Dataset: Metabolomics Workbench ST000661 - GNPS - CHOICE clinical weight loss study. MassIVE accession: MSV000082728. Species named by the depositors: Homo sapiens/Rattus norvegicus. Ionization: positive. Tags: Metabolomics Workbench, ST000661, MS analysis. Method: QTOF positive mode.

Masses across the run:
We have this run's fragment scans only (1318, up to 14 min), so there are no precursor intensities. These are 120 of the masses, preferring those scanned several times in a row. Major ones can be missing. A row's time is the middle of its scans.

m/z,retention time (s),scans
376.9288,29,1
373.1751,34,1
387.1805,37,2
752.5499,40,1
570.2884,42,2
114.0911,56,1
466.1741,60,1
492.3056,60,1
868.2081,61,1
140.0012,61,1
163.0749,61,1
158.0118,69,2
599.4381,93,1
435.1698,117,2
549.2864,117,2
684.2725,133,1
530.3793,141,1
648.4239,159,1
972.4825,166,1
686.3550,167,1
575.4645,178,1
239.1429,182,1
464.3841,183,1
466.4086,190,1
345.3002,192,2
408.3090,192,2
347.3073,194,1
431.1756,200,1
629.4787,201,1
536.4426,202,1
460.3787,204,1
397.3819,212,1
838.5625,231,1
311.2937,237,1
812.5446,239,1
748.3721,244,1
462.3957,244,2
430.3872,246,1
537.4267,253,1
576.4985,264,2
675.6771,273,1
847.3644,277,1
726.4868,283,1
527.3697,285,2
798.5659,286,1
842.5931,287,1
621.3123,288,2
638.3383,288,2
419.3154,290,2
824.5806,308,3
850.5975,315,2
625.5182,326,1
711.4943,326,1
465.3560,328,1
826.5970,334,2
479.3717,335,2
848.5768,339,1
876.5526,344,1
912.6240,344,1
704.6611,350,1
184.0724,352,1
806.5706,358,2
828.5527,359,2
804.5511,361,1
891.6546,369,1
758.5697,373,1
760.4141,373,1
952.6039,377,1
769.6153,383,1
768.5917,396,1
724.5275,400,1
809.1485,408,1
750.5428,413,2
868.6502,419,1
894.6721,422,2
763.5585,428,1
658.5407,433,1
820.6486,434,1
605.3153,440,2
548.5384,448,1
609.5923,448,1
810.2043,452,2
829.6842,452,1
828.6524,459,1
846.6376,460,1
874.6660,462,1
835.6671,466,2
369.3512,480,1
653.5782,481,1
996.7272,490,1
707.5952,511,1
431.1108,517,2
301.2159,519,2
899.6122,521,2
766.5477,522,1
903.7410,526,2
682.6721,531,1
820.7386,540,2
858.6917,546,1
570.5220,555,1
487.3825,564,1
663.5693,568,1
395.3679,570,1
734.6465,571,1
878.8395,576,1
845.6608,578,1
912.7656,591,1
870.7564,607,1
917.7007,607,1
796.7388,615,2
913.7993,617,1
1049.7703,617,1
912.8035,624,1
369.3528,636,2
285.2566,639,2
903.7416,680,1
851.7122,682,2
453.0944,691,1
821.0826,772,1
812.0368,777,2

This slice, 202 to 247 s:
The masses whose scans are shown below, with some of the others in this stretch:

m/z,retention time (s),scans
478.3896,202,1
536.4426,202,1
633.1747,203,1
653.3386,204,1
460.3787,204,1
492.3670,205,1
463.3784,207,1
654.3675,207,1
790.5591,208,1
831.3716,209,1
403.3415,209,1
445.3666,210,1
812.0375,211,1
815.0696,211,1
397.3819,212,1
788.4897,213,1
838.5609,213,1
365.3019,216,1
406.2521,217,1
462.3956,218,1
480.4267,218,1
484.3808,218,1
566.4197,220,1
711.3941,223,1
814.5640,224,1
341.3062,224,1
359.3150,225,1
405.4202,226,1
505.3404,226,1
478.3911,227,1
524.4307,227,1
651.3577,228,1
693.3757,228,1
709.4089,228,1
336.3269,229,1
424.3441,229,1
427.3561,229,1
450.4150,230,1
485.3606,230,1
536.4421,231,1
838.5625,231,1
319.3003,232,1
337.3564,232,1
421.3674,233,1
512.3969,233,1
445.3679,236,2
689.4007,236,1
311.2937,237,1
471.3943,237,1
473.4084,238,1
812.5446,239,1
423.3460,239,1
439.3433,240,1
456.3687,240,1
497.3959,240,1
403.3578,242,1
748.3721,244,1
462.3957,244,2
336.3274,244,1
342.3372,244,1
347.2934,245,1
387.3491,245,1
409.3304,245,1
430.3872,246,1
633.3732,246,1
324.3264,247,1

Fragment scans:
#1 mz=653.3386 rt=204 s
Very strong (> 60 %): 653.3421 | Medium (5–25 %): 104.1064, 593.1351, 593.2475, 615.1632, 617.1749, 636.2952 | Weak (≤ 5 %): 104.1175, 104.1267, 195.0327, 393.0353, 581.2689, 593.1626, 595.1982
By mass alone: 104.1175 C4H14N3+, 104.1064 C5H14NO+.

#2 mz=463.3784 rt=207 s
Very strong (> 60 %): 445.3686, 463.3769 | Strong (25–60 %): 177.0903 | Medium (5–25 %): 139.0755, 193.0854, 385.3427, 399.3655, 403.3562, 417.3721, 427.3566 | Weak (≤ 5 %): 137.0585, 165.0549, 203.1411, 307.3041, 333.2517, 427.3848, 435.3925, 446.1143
Assigned ions: 445.3686 C29H49O3+, 177.0903 C11H13O2+. C29H51O4+; most likely C29H50O4 as [M+H]+. No structure assigned. (p = 0.85).
Chance of each structure for C29H50O4 [M+H]+:
- CC1=C(C)C(=O)C2(CCC(C)(O)CCCC(C)CCCC(C)CCCC(C)C)OC2(C)C1=O 0.12
- Alpha-Tocospiro A, CC(=O)C1(O)C(C)=C(C)C(=O)C12CCC(C)(CCCC(C)CCCC(C)CCCC(C)C)O2 0.11
- CC1=C(CCC(C)(O)CCCC(C)CCCC(C)CCCC(C)C)C(=O)C2(C)OC2(C)C1=O 0.11
- CC(=O)C12OC(C)(CCCC(C)CCCC(C)CCCC(C)C)CCC1(O)C(=O)C(C)=C2C 0.05
- CC1=C2CCC(C)(CCCC(C)CCCC(C)CCCC(C)C)OC23OC3(C)C(C)(O)C1=O 0.03
- something else 0.58

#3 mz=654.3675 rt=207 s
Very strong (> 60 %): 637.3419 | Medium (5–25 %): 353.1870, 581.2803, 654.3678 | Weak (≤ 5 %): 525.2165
Candidate ion formulas, none certain: C28H57NNaO14+ 0.30; C43H48N3O3+ 0.16. Mass differences fit NH3 to 637.3419.

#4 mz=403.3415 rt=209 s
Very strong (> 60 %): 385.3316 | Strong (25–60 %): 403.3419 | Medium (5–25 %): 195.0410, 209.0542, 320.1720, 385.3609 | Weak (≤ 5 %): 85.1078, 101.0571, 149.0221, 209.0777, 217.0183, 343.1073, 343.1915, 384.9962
Candidate ion formulas, none certain: C23H47O5+ 0.57; C24H43N4O+ 0.09. The first would be C23H46O5 as [M+H]+. Mass differences fit H2O to 385.3316.

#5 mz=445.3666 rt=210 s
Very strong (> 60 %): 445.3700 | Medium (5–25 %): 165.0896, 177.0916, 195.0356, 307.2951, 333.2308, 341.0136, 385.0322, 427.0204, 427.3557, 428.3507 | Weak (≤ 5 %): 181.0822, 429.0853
Tentative composition C29H49O3+. This scan alone may not settle the call.

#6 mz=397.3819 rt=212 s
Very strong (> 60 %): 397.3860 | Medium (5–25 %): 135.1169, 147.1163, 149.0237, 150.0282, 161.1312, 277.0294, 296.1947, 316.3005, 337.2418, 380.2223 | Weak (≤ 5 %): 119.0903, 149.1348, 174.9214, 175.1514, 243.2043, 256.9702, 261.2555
By mass alone: 147.1163 C11H15+, 135.1169 C10H15+.

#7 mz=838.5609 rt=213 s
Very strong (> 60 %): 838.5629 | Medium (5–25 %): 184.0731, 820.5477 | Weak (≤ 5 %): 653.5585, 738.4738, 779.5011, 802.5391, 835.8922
Fragments: 820.5477 C46H79NO9P+, 802.5391 C46H77NO8P+, 738.4738 C40H69NO9P+, 184.0731 C5H15NO4P+. C46H81NO10P+; most likely C46H80NO10P as [M+H]+. No structure assigned. (p = 0.77) Likely class: Glycerophospholipids.

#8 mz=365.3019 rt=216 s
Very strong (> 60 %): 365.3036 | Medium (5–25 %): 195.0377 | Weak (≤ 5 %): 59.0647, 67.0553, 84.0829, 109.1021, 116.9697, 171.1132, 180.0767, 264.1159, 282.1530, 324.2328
Tentative composition C21H42NaO3+. Another ion of the same compound would help confirm this.

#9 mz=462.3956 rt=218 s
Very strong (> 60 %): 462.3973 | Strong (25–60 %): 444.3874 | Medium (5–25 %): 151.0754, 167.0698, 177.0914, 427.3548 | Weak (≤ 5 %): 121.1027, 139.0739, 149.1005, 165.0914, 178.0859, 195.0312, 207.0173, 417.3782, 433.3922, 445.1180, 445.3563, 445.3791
Tentative composition C29H52NO3+. This scan alone may not settle the call.

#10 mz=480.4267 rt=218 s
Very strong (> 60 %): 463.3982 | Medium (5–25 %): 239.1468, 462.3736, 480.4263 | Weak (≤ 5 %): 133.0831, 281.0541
C26H58NO6+; most likely C26H54O6 as [M+NH4]+. No structure assigned. (p = 0.70).
Chance of each structure for C26H54O6 [M+NH4]+:
- 2-[2-[2-[2-(2-hexadecoxyethoxy)ethoxy]ethoxy]ethoxy]ethanol, CCCCCCCCCCCCCCCCOCCOCCOCCOCCOCCO 0.45
- something else 0.55

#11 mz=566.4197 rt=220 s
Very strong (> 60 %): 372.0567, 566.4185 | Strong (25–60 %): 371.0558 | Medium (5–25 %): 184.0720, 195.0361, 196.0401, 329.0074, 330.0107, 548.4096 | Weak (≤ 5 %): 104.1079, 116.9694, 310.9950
Assigned product ions: 548.4096 C29H59NO6P+, 104.1079 C5H14NO+. Tentative composition C29H61NO7P+.

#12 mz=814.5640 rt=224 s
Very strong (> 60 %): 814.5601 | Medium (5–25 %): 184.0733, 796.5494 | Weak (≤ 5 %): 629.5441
Peaks explained: 796.5494 C44H79NO9P+, 184.0733 C5H15NO4P+. C44H81NO10P+; most likely C44H80NO10P as [M+H]+. No structure assigned. (p = 0.80) Likely class: Glycerophospholipids.

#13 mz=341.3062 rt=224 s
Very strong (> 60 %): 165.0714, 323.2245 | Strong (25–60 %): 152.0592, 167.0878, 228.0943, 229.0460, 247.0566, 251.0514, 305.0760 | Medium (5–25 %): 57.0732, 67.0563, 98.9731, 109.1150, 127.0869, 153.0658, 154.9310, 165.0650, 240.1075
Tentative composition C21H41O3+. This scan alone may not settle the call.

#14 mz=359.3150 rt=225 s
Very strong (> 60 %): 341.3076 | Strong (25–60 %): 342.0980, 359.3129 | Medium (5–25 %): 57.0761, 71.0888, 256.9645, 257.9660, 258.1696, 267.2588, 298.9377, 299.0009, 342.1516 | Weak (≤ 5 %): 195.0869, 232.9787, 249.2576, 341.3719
Candidate ion formulas, none certain: C21H43O4+ 0.65. The first would be C21H42O4 as [M+H]+. Under C21H43O4+: fragment formulas: 341.3076 C21H41O3+, 249.2576 C18H33+.

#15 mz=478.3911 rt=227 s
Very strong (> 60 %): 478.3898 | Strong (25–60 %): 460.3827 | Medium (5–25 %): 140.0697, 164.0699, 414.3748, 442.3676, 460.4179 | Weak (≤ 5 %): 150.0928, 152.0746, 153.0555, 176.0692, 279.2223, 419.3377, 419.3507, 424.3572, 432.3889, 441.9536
Tentative composition C29H52NO4+. This scan alone may not settle the call.

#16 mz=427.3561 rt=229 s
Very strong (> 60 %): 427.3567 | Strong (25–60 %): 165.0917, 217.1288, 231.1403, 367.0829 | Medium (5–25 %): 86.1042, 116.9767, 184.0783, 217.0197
Tentative composition C29H47O2+.

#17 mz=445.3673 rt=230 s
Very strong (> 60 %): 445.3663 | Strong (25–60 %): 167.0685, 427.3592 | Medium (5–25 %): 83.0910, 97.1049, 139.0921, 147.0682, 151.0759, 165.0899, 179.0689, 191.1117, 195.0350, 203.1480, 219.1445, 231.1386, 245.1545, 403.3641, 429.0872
Fragment formulas: 427.3592 C29H47O2+, 245.1545 C16H21O2+, 231.1386 C15H19O2+, 151.0759 C9H11O2+. Tentative composition C29H49O3+.

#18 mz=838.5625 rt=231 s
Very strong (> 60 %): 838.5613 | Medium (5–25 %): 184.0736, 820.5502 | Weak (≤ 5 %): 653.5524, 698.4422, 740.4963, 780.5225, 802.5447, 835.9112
Peaks explained: 820.5502 C46H79NO9P+, 780.5225 C43H75NO9P+, 698.4422 C37H65NO9P+, 184.0736 C5H15NO4P+. C46H81NO10P+; most likely C46H80NO10P as [M+H]+. No structure assigned. (p = 0.77)

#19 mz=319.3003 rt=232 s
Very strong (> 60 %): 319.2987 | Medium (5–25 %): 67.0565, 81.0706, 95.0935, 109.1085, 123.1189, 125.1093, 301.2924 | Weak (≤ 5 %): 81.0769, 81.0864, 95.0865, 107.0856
Assigned ions: 107.0856 C8H11+, 95.0865 C7H11+, 81.0706 C6H9+. Tentative composition C22H39O+.

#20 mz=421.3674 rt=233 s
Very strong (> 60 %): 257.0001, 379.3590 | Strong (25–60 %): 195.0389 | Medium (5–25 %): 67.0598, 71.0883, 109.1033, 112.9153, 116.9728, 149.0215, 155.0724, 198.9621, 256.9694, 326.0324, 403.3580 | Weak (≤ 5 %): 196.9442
Fragment formulas: 403.3580 C27H47O2+, 379.3590 C25H47O2+. Tentative composition C27H49O3+.

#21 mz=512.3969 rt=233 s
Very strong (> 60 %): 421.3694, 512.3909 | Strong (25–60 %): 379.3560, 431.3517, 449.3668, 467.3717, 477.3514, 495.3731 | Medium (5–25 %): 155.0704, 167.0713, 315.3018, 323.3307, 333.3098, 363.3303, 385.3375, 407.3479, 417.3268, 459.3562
Mass differences fit NH3 to 495.3731.

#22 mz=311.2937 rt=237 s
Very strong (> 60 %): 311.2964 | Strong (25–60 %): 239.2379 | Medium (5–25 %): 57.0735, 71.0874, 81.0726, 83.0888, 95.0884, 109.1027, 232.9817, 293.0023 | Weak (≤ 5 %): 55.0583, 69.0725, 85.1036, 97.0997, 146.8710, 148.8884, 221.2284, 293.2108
Tentative composition C20H39O2+. This scan alone may not settle the call.

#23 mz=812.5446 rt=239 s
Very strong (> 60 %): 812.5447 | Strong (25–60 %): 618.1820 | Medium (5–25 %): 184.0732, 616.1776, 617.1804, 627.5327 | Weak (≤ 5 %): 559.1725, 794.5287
Composition C44H79NO10P+; not identified further. This scan alone may not settle the call.

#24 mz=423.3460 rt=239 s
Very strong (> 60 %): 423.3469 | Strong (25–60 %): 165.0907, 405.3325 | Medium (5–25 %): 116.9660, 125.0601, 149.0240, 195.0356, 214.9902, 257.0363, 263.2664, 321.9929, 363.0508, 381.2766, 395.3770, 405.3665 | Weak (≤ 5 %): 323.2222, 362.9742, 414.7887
Tentative composition C26H47O4+. This scan alone may not settle the call.

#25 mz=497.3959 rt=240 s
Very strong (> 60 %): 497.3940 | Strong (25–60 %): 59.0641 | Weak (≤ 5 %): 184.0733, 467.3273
Composition C28H53N2O5+; not identified further. Another ion of the same compound would help confirm this.

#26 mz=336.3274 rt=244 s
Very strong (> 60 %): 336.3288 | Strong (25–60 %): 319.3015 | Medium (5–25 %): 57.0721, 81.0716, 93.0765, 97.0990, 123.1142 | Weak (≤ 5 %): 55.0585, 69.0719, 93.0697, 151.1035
Tentative composition C22H42NO+. This scan alone may not settle the call. (p = 0.87)

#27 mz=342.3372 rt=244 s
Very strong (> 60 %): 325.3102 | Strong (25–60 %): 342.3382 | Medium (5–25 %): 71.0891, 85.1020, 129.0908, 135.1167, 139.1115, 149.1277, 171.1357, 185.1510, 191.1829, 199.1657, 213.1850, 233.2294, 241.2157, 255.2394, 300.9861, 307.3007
Assigned product ions: 325.3102 C21H41O2+, 213.1850 C13H25O2+, 85.1020 C6H13+. Tentative composition C21H44NO2+. (p = 0.90)

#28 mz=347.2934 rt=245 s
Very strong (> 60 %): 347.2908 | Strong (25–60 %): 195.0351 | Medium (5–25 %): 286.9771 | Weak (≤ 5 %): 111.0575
Tentative composition C21H40NaO2+. Another ion of the same compound would help confirm this.

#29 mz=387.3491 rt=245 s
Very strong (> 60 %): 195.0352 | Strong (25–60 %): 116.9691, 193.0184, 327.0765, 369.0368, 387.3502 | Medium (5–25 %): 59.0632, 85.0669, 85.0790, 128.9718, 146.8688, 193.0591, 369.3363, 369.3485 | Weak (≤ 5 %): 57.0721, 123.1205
C23H47O4+; most likely C23H46O4 as [M+H]+. No structure assigned. Much of the strong signal is not assigned to this ion.

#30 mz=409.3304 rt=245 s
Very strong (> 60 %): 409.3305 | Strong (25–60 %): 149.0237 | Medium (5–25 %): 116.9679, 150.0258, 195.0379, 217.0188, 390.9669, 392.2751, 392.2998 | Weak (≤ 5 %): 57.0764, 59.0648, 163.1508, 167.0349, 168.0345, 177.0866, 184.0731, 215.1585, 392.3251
Comes out with scan 29, and together they fit one molecule, C23H46O4, as [M+H]+ there and [M+Na]+ here. So this ion is probably C23H46NaO4+.

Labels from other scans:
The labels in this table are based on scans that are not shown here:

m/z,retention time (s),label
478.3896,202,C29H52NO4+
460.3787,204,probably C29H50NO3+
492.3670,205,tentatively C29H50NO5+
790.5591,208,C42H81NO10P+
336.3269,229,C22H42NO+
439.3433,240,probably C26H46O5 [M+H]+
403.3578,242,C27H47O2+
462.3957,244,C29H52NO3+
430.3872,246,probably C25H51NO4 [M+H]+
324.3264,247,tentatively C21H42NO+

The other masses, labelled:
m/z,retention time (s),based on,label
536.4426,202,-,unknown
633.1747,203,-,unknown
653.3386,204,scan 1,unknown
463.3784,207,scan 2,probably C29H50O4 [M+H]+
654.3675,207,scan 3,unknown
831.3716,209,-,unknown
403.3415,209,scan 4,unknown
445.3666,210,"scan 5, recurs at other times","tentatively C29H49O3+ (perhaps background, or a peak's tail)"
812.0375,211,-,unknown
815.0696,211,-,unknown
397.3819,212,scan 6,unknown
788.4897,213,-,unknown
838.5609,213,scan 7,probably C46H80NO10P [M+H]+
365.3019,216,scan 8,tentatively C21H42NaO3+
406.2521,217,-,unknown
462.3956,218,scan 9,tentatively C29H52NO3+
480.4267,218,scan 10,probably C26H54O6 [M+NH4]+
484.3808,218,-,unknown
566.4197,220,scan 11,tentatively C29H61NO7P+
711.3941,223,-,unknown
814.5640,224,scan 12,probably C44H80NO10P [M+H]+
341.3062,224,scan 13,tentatively C21H41O3+
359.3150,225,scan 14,unknown
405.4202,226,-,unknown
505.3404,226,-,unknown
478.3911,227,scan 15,tentatively C29H52NO4+
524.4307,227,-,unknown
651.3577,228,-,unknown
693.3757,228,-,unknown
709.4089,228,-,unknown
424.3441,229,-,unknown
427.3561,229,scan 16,tentatively C29H47O2+
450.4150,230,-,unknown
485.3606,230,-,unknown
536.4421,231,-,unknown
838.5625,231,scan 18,probably C46H80NO10P [M+H]+
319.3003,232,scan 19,tentatively C22H39O+
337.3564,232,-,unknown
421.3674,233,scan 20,tentatively C27H49O3+
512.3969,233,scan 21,unknown
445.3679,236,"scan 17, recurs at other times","tentatively C29H49O3+ (perhaps background, or a peak's tail)"
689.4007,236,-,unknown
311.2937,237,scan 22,tentatively C20H39O2+
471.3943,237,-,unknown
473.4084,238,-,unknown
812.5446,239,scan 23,probably C44H79NO10P+
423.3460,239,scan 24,tentatively C26H47O4+
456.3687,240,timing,probably [M+NH4]+ of the molecule that gives 439.3433 (C26H46O5)
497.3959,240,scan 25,probably C28H53N2O5+
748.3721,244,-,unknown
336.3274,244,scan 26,tentatively C22H42NO+
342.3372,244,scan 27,tentatively C21H44NO2+
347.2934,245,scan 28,tentatively C21H40NaO2+
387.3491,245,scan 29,probably C23H46O4 [M+H]+ (the spectrum may be mixed)
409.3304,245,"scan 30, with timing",probably [M+Na]+ of the molecule that gives 387.3491 (C23H46O4)
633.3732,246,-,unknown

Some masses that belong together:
- At 240 s, 2 masses probably come from one molecule, C26H46O5: 439.3433 [M+H]+ and 456.3687 [M+NH4]+.
- At 245 s, 2 masses probably come from one molecule, C23H46O4: 387.3491 [M+H]+ and 409.3304 [M+Na]+.